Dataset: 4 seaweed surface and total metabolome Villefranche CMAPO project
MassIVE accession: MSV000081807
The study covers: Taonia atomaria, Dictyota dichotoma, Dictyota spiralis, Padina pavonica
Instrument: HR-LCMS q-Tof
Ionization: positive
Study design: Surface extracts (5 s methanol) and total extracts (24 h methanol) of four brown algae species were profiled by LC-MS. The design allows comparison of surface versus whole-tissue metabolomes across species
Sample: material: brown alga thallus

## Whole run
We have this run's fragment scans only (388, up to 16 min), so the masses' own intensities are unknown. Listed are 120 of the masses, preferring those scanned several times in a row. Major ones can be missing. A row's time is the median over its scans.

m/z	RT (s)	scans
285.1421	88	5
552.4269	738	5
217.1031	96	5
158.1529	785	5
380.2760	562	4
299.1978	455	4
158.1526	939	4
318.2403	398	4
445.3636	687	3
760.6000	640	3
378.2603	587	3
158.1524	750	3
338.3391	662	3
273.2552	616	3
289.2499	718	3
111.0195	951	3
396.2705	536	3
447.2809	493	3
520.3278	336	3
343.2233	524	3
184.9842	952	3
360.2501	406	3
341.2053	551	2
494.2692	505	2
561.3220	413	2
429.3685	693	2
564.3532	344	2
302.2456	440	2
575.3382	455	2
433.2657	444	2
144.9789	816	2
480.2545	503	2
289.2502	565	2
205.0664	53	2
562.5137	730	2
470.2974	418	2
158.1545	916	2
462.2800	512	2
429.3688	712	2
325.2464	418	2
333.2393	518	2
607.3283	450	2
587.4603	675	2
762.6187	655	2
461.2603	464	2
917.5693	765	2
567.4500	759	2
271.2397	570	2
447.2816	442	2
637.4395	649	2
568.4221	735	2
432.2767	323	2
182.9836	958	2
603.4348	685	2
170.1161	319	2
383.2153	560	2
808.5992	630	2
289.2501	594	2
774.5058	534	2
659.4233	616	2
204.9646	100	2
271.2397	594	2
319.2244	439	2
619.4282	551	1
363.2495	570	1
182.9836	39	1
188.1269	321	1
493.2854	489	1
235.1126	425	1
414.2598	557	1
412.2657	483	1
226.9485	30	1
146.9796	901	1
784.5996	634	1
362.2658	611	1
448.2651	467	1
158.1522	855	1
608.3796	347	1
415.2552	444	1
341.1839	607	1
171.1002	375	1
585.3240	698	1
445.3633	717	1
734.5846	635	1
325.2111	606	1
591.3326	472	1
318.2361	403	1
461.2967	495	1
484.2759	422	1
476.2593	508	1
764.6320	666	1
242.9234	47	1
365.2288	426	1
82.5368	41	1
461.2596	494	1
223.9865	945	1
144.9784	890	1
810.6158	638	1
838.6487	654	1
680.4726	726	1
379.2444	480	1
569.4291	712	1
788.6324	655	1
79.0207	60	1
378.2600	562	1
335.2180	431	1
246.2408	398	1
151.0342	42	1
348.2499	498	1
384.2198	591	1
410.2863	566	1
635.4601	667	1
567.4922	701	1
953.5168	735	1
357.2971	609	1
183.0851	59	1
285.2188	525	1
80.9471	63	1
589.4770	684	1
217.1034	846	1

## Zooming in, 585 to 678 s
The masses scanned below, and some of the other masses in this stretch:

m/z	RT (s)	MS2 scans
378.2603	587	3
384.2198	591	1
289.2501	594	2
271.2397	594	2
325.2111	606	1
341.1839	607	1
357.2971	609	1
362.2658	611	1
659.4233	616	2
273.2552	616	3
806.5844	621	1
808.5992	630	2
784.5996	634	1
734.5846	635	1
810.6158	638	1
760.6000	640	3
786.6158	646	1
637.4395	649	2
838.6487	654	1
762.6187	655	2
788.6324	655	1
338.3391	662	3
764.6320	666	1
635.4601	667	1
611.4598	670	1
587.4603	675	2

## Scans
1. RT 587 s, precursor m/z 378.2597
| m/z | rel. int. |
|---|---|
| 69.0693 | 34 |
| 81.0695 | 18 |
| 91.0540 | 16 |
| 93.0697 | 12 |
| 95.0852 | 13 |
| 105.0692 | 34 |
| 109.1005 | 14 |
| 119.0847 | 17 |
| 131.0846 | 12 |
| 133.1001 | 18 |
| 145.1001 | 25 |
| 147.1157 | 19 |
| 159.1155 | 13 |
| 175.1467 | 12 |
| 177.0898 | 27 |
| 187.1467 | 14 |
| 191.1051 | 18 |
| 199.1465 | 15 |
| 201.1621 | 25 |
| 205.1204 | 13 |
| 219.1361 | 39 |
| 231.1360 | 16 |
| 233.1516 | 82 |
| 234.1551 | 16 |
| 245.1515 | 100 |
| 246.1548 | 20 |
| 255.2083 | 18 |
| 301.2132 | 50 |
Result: Likely formula C22H32O4 ([M+NH4]+, ion C22H36NO4+). Confidence 0.97.
Fragment ions: 301.2132 C20H29O2+ loss of C2H7NO2; 255.2083 C19H27+; 245.1515 C16H21O2+; 233.1516 C15H21O2+; 231.1360 C15H19O2+; 219.1361 C14H19O2+; 205.1204 C13H17O2+; 201.1621 C15H21+; 199.1465 C15H19+; 191.1051 C12H15O2+; 187.1467 C14H19+; 177.0898 C11H13O2+; 175.1467 C13H19+; 159.1155 C12H15+; 147.1157 C11H15+; 131.0846 C10H11+; 119.0847 C9H11+; 109.1005 C8H13+; 105.0692 C8H9+; 95.0852 C7H11+; 93.0697 C7H9+; 91.0540 C7H7+; 81.0695 C6H9+; 69.0693 C5H9+

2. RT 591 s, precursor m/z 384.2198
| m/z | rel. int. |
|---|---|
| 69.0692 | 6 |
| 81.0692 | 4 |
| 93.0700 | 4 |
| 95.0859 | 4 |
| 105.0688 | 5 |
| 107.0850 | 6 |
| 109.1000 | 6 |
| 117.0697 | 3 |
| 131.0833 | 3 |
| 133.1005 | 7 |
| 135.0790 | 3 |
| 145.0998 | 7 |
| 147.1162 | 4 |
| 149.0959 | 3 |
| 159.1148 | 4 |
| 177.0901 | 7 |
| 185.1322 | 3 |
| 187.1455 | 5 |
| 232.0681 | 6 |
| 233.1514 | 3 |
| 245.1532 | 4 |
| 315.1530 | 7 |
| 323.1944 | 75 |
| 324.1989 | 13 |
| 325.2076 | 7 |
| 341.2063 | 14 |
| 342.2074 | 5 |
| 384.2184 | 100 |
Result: Fragments with one fitting formula: 147.1162 C11H15+, 109.1000 C8H13+, 107.0850 C8H11+, 105.0688 C8H9+, 81.0692 C6H9+, 69.0692 C5H9+. No confident formula. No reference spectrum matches.

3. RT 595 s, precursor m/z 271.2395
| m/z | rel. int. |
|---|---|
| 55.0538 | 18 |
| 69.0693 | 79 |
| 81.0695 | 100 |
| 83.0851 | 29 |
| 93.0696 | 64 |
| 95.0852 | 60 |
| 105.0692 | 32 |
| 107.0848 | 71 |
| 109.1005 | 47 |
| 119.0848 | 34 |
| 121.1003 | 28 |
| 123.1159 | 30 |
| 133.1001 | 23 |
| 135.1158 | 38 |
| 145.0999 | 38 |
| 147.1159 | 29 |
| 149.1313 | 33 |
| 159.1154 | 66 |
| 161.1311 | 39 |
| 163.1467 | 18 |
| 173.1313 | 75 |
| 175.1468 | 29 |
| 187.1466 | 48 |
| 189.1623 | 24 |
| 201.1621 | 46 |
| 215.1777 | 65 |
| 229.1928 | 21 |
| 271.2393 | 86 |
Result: Ion formula C20H31+; adduct and structure open. This ion alone may not settle the call. Confidence 0.98.
Fragment ions: 271.2393 C20H31+ precursor; 229.1928 C17H25+ loss of C3H6; 215.1777 C16H23+ loss of C4H8; 201.1621 C15H21+ loss of C5H10; 189.1623 C14H21+ loss of C6H10; 187.1466 C14H19+ loss of C6H12; 175.1468 C13H19+ loss of C7H12; 173.1313 C13H17+ loss of C7H14; 163.1467 C12H19+; 161.1311 C12H17+; 159.1154 C12H15+; 149.1313 C11H17+; 147.1159 C11H15+; 135.1158 C10H15+; 123.1159 C9H15+; 119.0848 C9H11+; 109.1005 C8H13+; 107.0848 C8H11+; 105.0692 C8H9+; 95.0852 C7H11+; 93.0696 C7H9+; 83.0851 C6H11+; 81.0695 C6H9+; 69.0693 C5H9+; 55.0538 C4H7+

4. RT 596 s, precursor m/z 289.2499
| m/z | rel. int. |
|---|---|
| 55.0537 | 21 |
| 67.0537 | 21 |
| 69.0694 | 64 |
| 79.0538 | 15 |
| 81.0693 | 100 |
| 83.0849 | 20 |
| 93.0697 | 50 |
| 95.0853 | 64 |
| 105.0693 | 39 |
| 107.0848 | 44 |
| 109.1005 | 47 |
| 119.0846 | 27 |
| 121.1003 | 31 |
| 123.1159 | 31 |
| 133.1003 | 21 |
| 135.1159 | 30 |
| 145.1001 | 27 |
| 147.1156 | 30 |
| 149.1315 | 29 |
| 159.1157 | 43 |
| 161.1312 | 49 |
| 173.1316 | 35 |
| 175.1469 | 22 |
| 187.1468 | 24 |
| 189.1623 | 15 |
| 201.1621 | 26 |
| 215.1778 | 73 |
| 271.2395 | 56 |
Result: Likely formula C20H34O2 ([M+H-H2O]+, ion C20H33O+). Confidence 0.82. Class: Fatty Acyls.
Fragment ions: 271.2395 C20H31+ loss of H2O; 215.1778 C16H23+ loss of C4H10O; 201.1621 C15H21+ loss of C5H12O; 189.1623 C14H21+; 187.1468 C14H19+; 175.1469 C13H19+; 173.1316 C13H17+; 161.1312 C12H17+; 159.1157 C12H15+; 149.1315 C11H17+; 147.1156 C11H15+; 135.1159 C10H15+; 123.1159 C9H15+; 119.0846 C9H11+; 109.1005 C8H13+; 107.0848 C8H11+; 105.0693 C8H9+; 95.0853 C7H11+; 93.0697 C7H9+; 83.0849 C6H11+; 81.0693 C6H9+; 79.0538 C6H7+; 69.0694 C5H9+; 67.0537 C5H7+; 55.0537 C4H7+

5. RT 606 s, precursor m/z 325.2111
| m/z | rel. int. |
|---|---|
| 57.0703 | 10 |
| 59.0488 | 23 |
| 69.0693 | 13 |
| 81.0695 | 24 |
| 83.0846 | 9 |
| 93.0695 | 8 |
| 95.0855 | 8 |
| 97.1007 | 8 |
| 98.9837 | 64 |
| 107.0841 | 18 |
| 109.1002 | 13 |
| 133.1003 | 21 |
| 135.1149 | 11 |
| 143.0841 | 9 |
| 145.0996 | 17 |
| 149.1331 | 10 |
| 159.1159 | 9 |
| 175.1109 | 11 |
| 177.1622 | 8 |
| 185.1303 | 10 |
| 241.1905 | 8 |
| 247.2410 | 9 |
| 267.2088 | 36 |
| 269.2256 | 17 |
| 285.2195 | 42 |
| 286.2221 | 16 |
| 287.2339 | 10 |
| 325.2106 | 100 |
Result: Best ion formula, uncertain: C20H30NaO2+. This scan alone may not settle the call. Confidence 0.76.
Structure candidates for C20H30O2 [M+Na]+, most likely first: Methyltestosterone, CC12CCC(=O)C=C1CCC1C2CCC2(C)C1CCC2(C)O 0.27; Metenolone, CC1=CC(=O)CC2CCC3C4CCC(O)C4(C)CCC3C12C 0.05; none of these 0.68
Fragment ions: 325.2106 C20H30NaO2+ precursor; 285.2195 C20H29O+ loss of HNaO; 267.2088 C20H27+; 185.1303 C14H17+; 177.1622 C13H21+; 175.1109 C12H15O+; 159.1159 C12H15+; 143.0841 C11H11+; 109.1002 C8H13+; 107.0841 C8H11+; 97.1007 C7H13+; 95.0855 C7H11+; 93.0695 C7H9+; 83.0846 C6H11+; 81.0695 C6H9+; 69.0693 C5H9+; 59.0488 C3H7O+; 57.0703 C4H9+

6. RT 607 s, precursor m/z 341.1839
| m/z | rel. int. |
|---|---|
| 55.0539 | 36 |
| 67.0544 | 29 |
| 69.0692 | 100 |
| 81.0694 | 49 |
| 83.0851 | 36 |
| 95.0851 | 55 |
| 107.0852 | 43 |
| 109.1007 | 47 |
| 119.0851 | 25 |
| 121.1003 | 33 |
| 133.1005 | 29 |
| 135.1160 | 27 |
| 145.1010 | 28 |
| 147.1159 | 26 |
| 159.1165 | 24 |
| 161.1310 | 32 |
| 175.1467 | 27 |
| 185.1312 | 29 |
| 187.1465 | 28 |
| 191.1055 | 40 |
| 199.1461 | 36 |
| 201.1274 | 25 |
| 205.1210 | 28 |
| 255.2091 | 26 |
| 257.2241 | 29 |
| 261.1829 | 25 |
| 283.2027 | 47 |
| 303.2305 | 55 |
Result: Fragments with one fitting formula: 161.1310 C12H17+, 159.1165 C12H15+, 147.1159 C11H15+, 135.1160 C10H15+, 119.0851 C9H11+, 109.1007 C8H13+, 107.0852 C8H11+, 95.0851 C7H11+, 83.0851 C6H11+, 81.0694 C6H9+, 69.0692 C5H9+, 67.0544 C5H7+, 55.0539 C4H7+. No confident formula. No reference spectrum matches.

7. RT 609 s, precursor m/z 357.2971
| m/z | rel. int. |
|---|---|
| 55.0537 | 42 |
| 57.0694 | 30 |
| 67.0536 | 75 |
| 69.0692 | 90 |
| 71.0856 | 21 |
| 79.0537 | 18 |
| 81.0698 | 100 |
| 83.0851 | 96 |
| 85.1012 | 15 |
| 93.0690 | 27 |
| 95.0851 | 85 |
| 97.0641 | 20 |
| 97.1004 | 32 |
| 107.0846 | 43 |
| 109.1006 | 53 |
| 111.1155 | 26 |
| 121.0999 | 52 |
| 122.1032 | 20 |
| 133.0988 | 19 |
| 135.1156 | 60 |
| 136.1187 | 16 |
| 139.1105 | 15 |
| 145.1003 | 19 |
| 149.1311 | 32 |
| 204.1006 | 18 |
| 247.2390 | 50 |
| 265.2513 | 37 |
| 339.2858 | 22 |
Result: [M+H]+ of MG 18:1, C21H40O4. Confidence 0.95.
Fragment ions: 339.2858 C21H39O3+ loss of H2O; 265.2513 C18H33O+ loss of C3H8O3; 149.1311 C11H17+; 139.1105 C9H15O+; 135.1156 C10H15+; 111.1155 C8H15+; 109.1006 C8H13+; 107.0846 C8H11+; 97.1004 C7H13+; 97.0641 C6H9O+; 95.0851 C7H11+; 93.0690 C7H9+; 85.1012 C6H13+; 83.0851 C6H11+; 81.0698 C6H9+; 79.0537 C6H7+; 71.0856 C5H11+; 69.0692 C5H9+; 67.0536 C5H7+; 57.0694 C4H9+; 55.0537 C4H7+

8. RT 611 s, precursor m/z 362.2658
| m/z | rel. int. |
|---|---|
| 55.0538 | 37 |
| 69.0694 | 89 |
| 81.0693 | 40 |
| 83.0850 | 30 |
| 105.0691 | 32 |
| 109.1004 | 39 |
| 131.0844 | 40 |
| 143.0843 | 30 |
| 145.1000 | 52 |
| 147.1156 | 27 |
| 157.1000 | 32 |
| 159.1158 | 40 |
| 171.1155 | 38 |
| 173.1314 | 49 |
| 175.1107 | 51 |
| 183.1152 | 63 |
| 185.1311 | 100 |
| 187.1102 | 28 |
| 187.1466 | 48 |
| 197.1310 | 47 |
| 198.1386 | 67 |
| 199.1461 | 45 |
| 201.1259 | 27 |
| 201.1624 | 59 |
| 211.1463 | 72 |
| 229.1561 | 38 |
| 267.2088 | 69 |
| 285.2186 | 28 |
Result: Best ion formula, uncertain: C22H36NO3+. Confidence 0.54.
Fragment ions: 285.2186 C20H29O+ loss of C2H7NO2; 267.2088 C20H27+; 201.1624 C15H21+; 201.1259 C14H17O+; 199.1461 C15H19+; 198.1386 C15H18+•; 197.1310 C15H17+; 187.1466 C14H19+; 187.1102 C13H15O+; 185.1311 C14H17+; 183.1152 C14H15+; 175.1107 C12H15O+; 173.1314 C13H17+; 171.1155 C13H15+; 159.1158 C12H15+; 157.1000 C12H13+; 147.1156 C11H15+; 143.0843 C11H11+; 131.0844 C10H11+; 109.1004 C8H13+; 105.0691 C8H9+; 83.0850 C6H11+; 81.0693 C6H9+; 69.0694 C5H9+; 55.0538 C4H7+

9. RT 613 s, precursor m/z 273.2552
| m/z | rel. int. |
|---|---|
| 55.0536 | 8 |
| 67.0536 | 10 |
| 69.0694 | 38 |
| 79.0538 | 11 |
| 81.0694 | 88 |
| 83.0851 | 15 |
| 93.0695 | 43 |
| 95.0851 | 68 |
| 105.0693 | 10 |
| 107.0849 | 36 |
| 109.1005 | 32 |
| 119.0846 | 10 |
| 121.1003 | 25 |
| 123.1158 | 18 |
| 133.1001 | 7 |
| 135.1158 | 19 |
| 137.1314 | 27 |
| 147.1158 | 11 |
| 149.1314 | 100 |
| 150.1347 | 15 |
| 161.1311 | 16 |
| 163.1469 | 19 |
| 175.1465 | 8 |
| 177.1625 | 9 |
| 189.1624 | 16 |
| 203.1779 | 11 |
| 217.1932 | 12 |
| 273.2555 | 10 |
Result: Ion formula C20H33+; adduct and structure open. Confidence 1.00.
Fragment ions: 273.2555 C20H33+ precursor; 217.1932 C16H25+ loss of C4H8; 203.1779 C15H23+ loss of C5H10; 189.1624 C14H21+ loss of C6H12; 177.1625 C13H21+ loss of C7H12; 175.1465 C13H19+ loss of C7H14; 163.1469 C12H19+; 161.1311 C12H17+; 149.1314 C11H17+; 147.1158 C11H15+; 137.1314 C10H17+; 135.1158 C10H15+; 123.1158 C9H15+; 119.0846 C9H11+; 109.1005 C8H13+; 107.0849 C8H11+; 105.0693 C8H9+; 95.0851 C7H11+; 93.0695 C7H9+; 83.0851 C6H11+; 81.0694 C6H9+; 79.0538 C6H7+; 69.0694 C5H9+; 67.0536 C5H7+; 55.0536 C4H7+

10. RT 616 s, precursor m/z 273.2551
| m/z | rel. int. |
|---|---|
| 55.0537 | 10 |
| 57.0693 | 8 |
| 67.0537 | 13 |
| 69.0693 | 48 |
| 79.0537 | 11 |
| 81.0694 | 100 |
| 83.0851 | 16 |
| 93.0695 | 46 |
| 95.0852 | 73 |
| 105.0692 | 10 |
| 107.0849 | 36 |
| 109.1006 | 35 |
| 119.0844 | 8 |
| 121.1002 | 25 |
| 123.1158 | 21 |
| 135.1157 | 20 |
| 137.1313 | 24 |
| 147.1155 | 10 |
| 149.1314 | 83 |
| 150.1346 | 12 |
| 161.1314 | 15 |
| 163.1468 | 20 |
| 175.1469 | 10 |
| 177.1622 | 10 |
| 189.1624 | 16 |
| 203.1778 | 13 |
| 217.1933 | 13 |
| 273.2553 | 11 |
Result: Ion formula C20H33+; adduct and structure open. Confidence 1.00.
Fragment ions: 273.2553 C20H33+ precursor; 217.1933 C16H25+ loss of C4H8; 203.1778 C15H23+ loss of C5H10; 189.1624 C14H21+ loss of C6H12; 177.1622 C13H21+ loss of C7H12; 175.1469 C13H19+ loss of C7H14; 163.1468 C12H19+; 161.1314 C12H17+; 149.1314 C11H17+; 147.1155 C11H15+; 137.1313 C10H17+; 135.1157 C10H15+; 123.1158 C9H15+; 119.0844 C9H11+; 109.1006 C8H13+; 107.0849 C8H11+; 105.0692 C8H9+; 95.0852 C7H11+; 93.0695 C7H9+; 83.0851 C6H11+; 81.0694 C6H9+; 79.0537 C6H7+; 69.0693 C5H9+; 67.0537 C5H7+; 57.0693 C4H9+; 55.0537 C4H7+

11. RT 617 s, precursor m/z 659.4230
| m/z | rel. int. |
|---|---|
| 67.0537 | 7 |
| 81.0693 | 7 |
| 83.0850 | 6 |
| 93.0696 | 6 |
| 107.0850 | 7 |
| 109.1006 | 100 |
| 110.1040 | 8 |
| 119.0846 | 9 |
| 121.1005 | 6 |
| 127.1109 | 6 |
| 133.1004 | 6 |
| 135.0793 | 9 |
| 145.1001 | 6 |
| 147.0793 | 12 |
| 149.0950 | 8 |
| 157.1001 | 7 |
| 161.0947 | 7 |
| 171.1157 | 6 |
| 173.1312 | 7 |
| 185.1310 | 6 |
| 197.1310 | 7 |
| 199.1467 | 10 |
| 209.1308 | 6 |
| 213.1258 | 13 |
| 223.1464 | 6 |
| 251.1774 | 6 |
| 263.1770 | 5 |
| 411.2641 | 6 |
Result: Likely Fucoxanthin, CC(=O)OC1CC(C)(C)C(=C=CC(C)=CC=CC(C)=CC=CC=C(C)C=CC=C(C)C(=O)CC23OC2(C)CC(O)CC3(C)C)C(C)(O)C1 (C42H58O6, [M+H]+). Confidence 0.85. Class: Prenol lipids.
Structure candidates for C42H58O6 [M+H]+, most likely first: Fucoxanthin, CC(=O)OC1CC(C)(C)C(=C=CC(C)=CC=CC(C)=CC=CC=C(C)C=CC=C(C)C(=O)CC23OC2(C)CC(O)CC3(C)C)C(C)(O)C1 0.85; none of these 0.15
Fragment ions: 411.2641 C30H35O+; 263.1770 C20H23+; 251.1774 C19H23+; 223.1464 C17H19+; 213.1258 C15H17O+; 209.1308 C16H17+; 199.1467 C15H19+; 197.1310 C15H17+; 185.1310 C14H17+; 173.1312 C13H17+; 171.1157 C13H15+; 161.0947 C11H13O+; 157.1001 C12H13+; 149.0950 C10H13O+; 147.0793 C10H11O+; 135.0793 C9H11O+; 127.1109 C8H15O+; 119.0846 C9H11+; 109.1006 C8H13+; 107.0850 C8H11+; 93.0696 C7H9+; 83.0850 C6H11+; 81.0693 C6H9+; 67.0537 C5H7+

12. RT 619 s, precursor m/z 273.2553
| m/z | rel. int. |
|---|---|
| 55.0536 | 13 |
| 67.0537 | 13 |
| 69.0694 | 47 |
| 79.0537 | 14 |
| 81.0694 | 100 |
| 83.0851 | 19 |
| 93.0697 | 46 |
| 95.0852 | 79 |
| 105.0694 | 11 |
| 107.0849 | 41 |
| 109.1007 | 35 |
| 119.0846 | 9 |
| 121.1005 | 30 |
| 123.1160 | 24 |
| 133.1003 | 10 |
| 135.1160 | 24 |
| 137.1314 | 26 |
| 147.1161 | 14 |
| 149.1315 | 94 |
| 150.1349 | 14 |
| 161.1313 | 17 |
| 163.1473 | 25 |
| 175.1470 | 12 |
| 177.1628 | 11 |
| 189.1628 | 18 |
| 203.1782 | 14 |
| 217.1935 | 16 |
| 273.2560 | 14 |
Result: Ion formula C20H33+; adduct and structure open. Confidence 1.00.
Fragment ions: 273.2560 C20H33+ precursor; 217.1935 C16H25+ loss of C4H8; 203.1782 C15H23+ loss of C5H10; 189.1628 C14H21+ loss of C6H12; 177.1628 C13H21+ loss of C7H12; 175.1470 C13H19+ loss of C7H14; 163.1473 C12H19+; 161.1313 C12H17+; 149.1315 C11H17+; 147.1161 C11H15+; 137.1314 C10H17+; 135.1160 C10H15+; 123.1160 C9H15+; 119.0846 C9H11+; 109.1007 C8H13+; 107.0849 C8H11+; 105.0694 C8H9+; 95.0852 C7H11+; 93.0697 C7H9+; 83.0851 C6H11+; 81.0694 C6H9+; 79.0537 C6H7+; 69.0694 C5H9+; 67.0537 C5H7+; 55.0536 C4H7+

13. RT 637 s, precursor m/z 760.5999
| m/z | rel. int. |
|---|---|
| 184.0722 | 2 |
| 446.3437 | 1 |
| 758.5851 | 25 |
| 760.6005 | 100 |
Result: Best ion formula, uncertain: C46H82NO7+.

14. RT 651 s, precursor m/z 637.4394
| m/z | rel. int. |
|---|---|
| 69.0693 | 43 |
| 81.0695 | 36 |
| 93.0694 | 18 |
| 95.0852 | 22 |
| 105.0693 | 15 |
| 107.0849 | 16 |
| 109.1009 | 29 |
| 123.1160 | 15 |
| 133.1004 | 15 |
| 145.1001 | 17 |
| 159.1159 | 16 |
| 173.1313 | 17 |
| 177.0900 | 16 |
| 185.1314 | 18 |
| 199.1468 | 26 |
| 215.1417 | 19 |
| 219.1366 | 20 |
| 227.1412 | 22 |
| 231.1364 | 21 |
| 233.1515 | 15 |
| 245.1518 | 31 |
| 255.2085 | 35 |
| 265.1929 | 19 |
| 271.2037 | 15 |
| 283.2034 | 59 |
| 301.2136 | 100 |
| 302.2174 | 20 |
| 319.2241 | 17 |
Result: Best ion formula, uncertain: C40H61O6+. Confidence 0.84.
Fragment ions: 319.2241 C20H31O3+; 301.2136 C20H29O2+; 283.2034 C20H27O+; 271.2037 C19H27O+; 265.1929 C20H25+; 255.2085 C19H27+; 245.1518 C16H21O2+; 233.1515 C15H21O2+; 231.1364 C15H19O2+; 227.1412 C16H19O+; 219.1366 C14H19O2+; 215.1417 C15H19O+; 199.1468 C15H19+; 185.1314 C14H17+; 177.0900 C11H13O2+; 173.1313 C13H17+; 159.1159 C12H15+; 123.1160 C9H15+; 109.1009 C8H13+; 107.0849 C8H11+; 105.0693 C8H9+; 95.0852 C7H11+; 93.0694 C7H9+; 81.0695 C6H9+; 69.0693 C5H9+

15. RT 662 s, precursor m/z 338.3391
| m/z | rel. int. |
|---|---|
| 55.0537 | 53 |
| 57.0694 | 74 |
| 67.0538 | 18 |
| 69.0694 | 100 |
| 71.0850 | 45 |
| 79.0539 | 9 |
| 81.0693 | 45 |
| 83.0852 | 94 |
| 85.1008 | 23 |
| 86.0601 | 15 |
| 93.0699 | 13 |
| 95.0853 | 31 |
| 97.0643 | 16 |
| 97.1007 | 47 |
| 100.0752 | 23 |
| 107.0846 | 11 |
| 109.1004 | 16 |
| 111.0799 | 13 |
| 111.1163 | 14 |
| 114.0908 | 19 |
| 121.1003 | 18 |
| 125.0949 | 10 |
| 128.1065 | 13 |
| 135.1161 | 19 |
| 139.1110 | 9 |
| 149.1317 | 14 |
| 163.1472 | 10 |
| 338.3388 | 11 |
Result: [M+H]+ of FA 22:1 amide, C22H43NO; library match, given at the level the spectrum supports. Class: fatty acid amide.
Fragment ions: 338.3388 C22H44NO+ precursor; 163.1472 C12H19+; 149.1317 C11H17+; 139.1110 C9H15O+; 135.1161 C10H15+; 128.1065 C7H14NO+; 125.0949 C8H13O+; 114.0908 C6H12NO+; 111.1163 C8H15+; 111.0799 C7H11O+; 109.1004 C8H13+; 107.0846 C8H11+; 100.0752 C5H10NO+; 97.1007 C7H13+; 97.0643 C6H9O+; 95.0853 C7H11+; 93.0699 C7H9+; 86.0601 C4H8NO+; 85.1008 C6H13+; 83.0852 C6H11+; 81.0693 C6H9+; 79.0539 C6H7+; 71.0850 C5H11+; 69.0694 C5H9+; 67.0538 C5H7+; 57.0694 C4H9+; 55.0537 C4H7+

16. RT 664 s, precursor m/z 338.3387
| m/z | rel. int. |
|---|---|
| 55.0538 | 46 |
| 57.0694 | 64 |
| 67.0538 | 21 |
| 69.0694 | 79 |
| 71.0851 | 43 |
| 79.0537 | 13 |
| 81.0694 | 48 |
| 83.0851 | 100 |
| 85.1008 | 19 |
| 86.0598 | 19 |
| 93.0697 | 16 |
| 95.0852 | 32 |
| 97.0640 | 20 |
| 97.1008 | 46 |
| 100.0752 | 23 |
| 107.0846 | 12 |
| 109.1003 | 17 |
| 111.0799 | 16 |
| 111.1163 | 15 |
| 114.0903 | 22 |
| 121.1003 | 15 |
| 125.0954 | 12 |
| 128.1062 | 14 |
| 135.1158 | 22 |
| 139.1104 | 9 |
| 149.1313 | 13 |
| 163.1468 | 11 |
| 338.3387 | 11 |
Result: Lipid FA 22:1 amide (C22H43NO, [M+H]+), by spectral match. Belongs to fatty acid amide.
Fragment ions: 338.3387 C22H44NO+ precursor; 163.1468 C12H19+; 149.1313 C11H17+; 139.1104 C9H15O+; 135.1158 C10H15+; 128.1062 C7H14NO+; 125.0954 C8H13O+; 114.0903 C6H12NO+; 111.1163 C8H15+; 111.0799 C7H11O+; 109.1003 C8H13+; 107.0846 C8H11+; 100.0752 C5H10NO+; 97.1008 C7H13+; 97.0640 C6H9O+; 95.0852 C7H11+; 93.0697 C7H9+; 86.0598 C4H8NO+; 85.1008 C6H13+; 83.0851 C6H11+; 81.0694 C6H9+; 79.0537 C6H7+; 71.0851 C5H11+; 69.0694 C5H9+; 67.0538 C5H7+; 57.0694 C4H9+; 55.0538 C4H7+

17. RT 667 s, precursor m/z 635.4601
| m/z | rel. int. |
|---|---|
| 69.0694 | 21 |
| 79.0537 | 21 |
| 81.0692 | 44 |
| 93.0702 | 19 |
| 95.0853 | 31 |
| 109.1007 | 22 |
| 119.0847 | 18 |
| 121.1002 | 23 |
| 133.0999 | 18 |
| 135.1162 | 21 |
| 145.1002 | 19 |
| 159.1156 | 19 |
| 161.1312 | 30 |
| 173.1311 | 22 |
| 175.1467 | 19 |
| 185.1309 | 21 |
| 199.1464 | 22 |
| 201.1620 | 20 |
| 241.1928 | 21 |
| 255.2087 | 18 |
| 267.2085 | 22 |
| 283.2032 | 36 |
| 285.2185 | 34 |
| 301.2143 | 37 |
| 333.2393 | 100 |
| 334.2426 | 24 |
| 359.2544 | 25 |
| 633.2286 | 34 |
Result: Fragments with one fitting formula: 173.1311 C13H17+, 161.1312 C12H17+, 159.1156 C12H15+, 135.1162 C10H15+, 119.0847 C9H11+, 109.1007 C8H13+, 95.0853 C7H11+, 81.0692 C6H9+, 79.0537 C6H7+, 69.0694 C5H9+. Tentative formulas, best first: C41H63O5+ 0.48. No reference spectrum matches.

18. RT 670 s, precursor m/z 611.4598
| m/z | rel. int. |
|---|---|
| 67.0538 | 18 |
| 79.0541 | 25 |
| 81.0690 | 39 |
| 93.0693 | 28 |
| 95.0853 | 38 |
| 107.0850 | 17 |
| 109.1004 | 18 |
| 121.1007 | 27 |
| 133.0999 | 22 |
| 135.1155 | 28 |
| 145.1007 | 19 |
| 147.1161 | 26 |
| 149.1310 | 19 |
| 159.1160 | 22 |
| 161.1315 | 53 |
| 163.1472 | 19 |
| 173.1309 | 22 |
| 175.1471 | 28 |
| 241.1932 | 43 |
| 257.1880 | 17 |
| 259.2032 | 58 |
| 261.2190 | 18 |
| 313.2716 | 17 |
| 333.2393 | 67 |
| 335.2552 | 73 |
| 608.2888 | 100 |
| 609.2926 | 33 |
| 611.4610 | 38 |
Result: Ion formula C39H63O5+; adduct and structure open. Confidence 0.99.
Fragment ions: 611.4610 C39H63O5+ precursor; 335.2552 C21H35O3+; 333.2393 C21H33O3+; 313.2716 C19H37O3+; 261.2190 C18H29O+; 259.2032 C18H27O+; 257.1880 C18H25O+; 241.1932 C18H25+; 175.1471 C13H19+; 173.1309 C13H17+; 163.1472 C12H19+; 161.1315 C12H17+; 159.1160 C12H15+; 149.1310 C11H17+; 147.1161 C11H15+; 135.1155 C10H15+; 109.1004 C8H13+; 107.0850 C8H11+; 95.0853 C7H11+; 93.0693 C7H9+; 81.0690 C6H9+; 79.0541 C6H7+; 67.0538 C5H7+

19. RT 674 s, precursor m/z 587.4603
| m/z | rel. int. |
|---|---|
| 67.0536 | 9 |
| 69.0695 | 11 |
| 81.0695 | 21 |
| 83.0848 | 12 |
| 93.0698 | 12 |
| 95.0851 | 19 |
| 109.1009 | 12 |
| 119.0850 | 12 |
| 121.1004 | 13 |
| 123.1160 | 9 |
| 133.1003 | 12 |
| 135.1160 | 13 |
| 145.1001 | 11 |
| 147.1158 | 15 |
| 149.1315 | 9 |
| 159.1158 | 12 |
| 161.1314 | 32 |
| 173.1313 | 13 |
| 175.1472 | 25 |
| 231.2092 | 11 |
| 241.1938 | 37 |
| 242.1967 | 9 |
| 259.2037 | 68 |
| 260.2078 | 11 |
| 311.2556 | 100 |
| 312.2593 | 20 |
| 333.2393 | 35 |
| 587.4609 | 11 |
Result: Ion formula C37H63O5+; adduct and structure open. Confidence 1.00. Class: Glycerolipids.
Fragment ions: 587.4609 C37H63O5+ precursor; 333.2393 C21H33O3+; 311.2556 C19H35O3+; 259.2037 C18H27O+; 241.1938 C18H25+; 231.2092 C17H27+; 175.1472 C13H19+; 173.1313 C13H17+; 161.1314 C12H17+; 159.1158 C12H15+; 149.1315 C11H17+; 147.1158 C11H15+; 135.1160 C10H15+; 123.1160 C9H15+; 119.0850 C9H11+; 109.1009 C8H13+; 95.0851 C7H11+; 93.0698 C7H9+; 83.0848 C6H11+; 81.0695 C6H9+; 69.0695 C5H9+; 67.0536 C5H7+

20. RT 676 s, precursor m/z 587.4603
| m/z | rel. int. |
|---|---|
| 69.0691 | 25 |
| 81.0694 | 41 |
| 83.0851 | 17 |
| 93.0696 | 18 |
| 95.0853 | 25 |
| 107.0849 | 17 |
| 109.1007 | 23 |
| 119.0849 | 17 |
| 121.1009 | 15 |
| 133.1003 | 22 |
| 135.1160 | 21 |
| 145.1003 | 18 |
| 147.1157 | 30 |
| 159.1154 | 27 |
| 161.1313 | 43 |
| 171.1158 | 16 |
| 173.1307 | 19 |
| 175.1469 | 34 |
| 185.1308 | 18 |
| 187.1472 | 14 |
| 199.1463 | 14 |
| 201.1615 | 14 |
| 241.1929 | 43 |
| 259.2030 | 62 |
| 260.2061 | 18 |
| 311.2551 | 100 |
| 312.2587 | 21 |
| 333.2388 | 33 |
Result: Best ion formula, uncertain: C37H63O5+.
Fragment ions: 333.2388 C21H33O3+; 311.2551 C19H35O3+; 259.2030 C18H27O+; 241.1929 C18H25+; 199.1463 C15H19+; 187.1472 C14H19+; 185.1308 C14H17+; 175.1469 C13H19+; 173.1307 C13H17+; 171.1158 C13H15+; 161.1313 C12H17+; 159.1154 C12H15+; 147.1157 C11H15+; 135.1160 C10H15+; 119.0849 C9H11+; 109.1007 C8H13+; 107.0849 C8H11+; 95.0853 C7H11+; 93.0696 C7H9+; 83.0851 C6H11+; 81.0694 C6H9+; 69.0691 C5H9+

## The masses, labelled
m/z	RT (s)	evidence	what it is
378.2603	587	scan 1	probably C22H32O4 [M+NH4]+
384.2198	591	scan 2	no label
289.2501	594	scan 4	probably C20H34O2 [M+H-H2O]+
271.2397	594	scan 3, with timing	probably [M+H-2H2O]+ of the molecule that gives 289.2501 (C20H34O2)
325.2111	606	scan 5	tentatively C20H30NaO2+
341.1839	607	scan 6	no label
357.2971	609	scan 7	MG 18:1, C21H40O4 [M+H]+
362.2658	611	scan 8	tentatively C22H36NO3+
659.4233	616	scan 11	likely Fucoxanthin, C42H58O6 [M+H]+
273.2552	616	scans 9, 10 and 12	C20H33+
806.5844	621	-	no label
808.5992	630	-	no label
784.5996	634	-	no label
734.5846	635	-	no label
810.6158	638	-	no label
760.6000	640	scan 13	tentatively C46H82NO7+
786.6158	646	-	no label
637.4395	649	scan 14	tentatively C40H61O6+
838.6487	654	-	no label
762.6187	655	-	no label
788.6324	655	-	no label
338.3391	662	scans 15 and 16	putatively FA 22:1 amide, C22H43NO [M+H]+, usually a lab contaminant
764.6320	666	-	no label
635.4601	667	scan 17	no label
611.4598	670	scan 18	C39H63O5+
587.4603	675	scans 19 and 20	C37H63O5+

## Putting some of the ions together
- At 594 s, 2 masses probably come from one molecule, C20H34O2: 289.2501 [M+H-H2O]+ and 271.2397 [M+H-2H2O]+.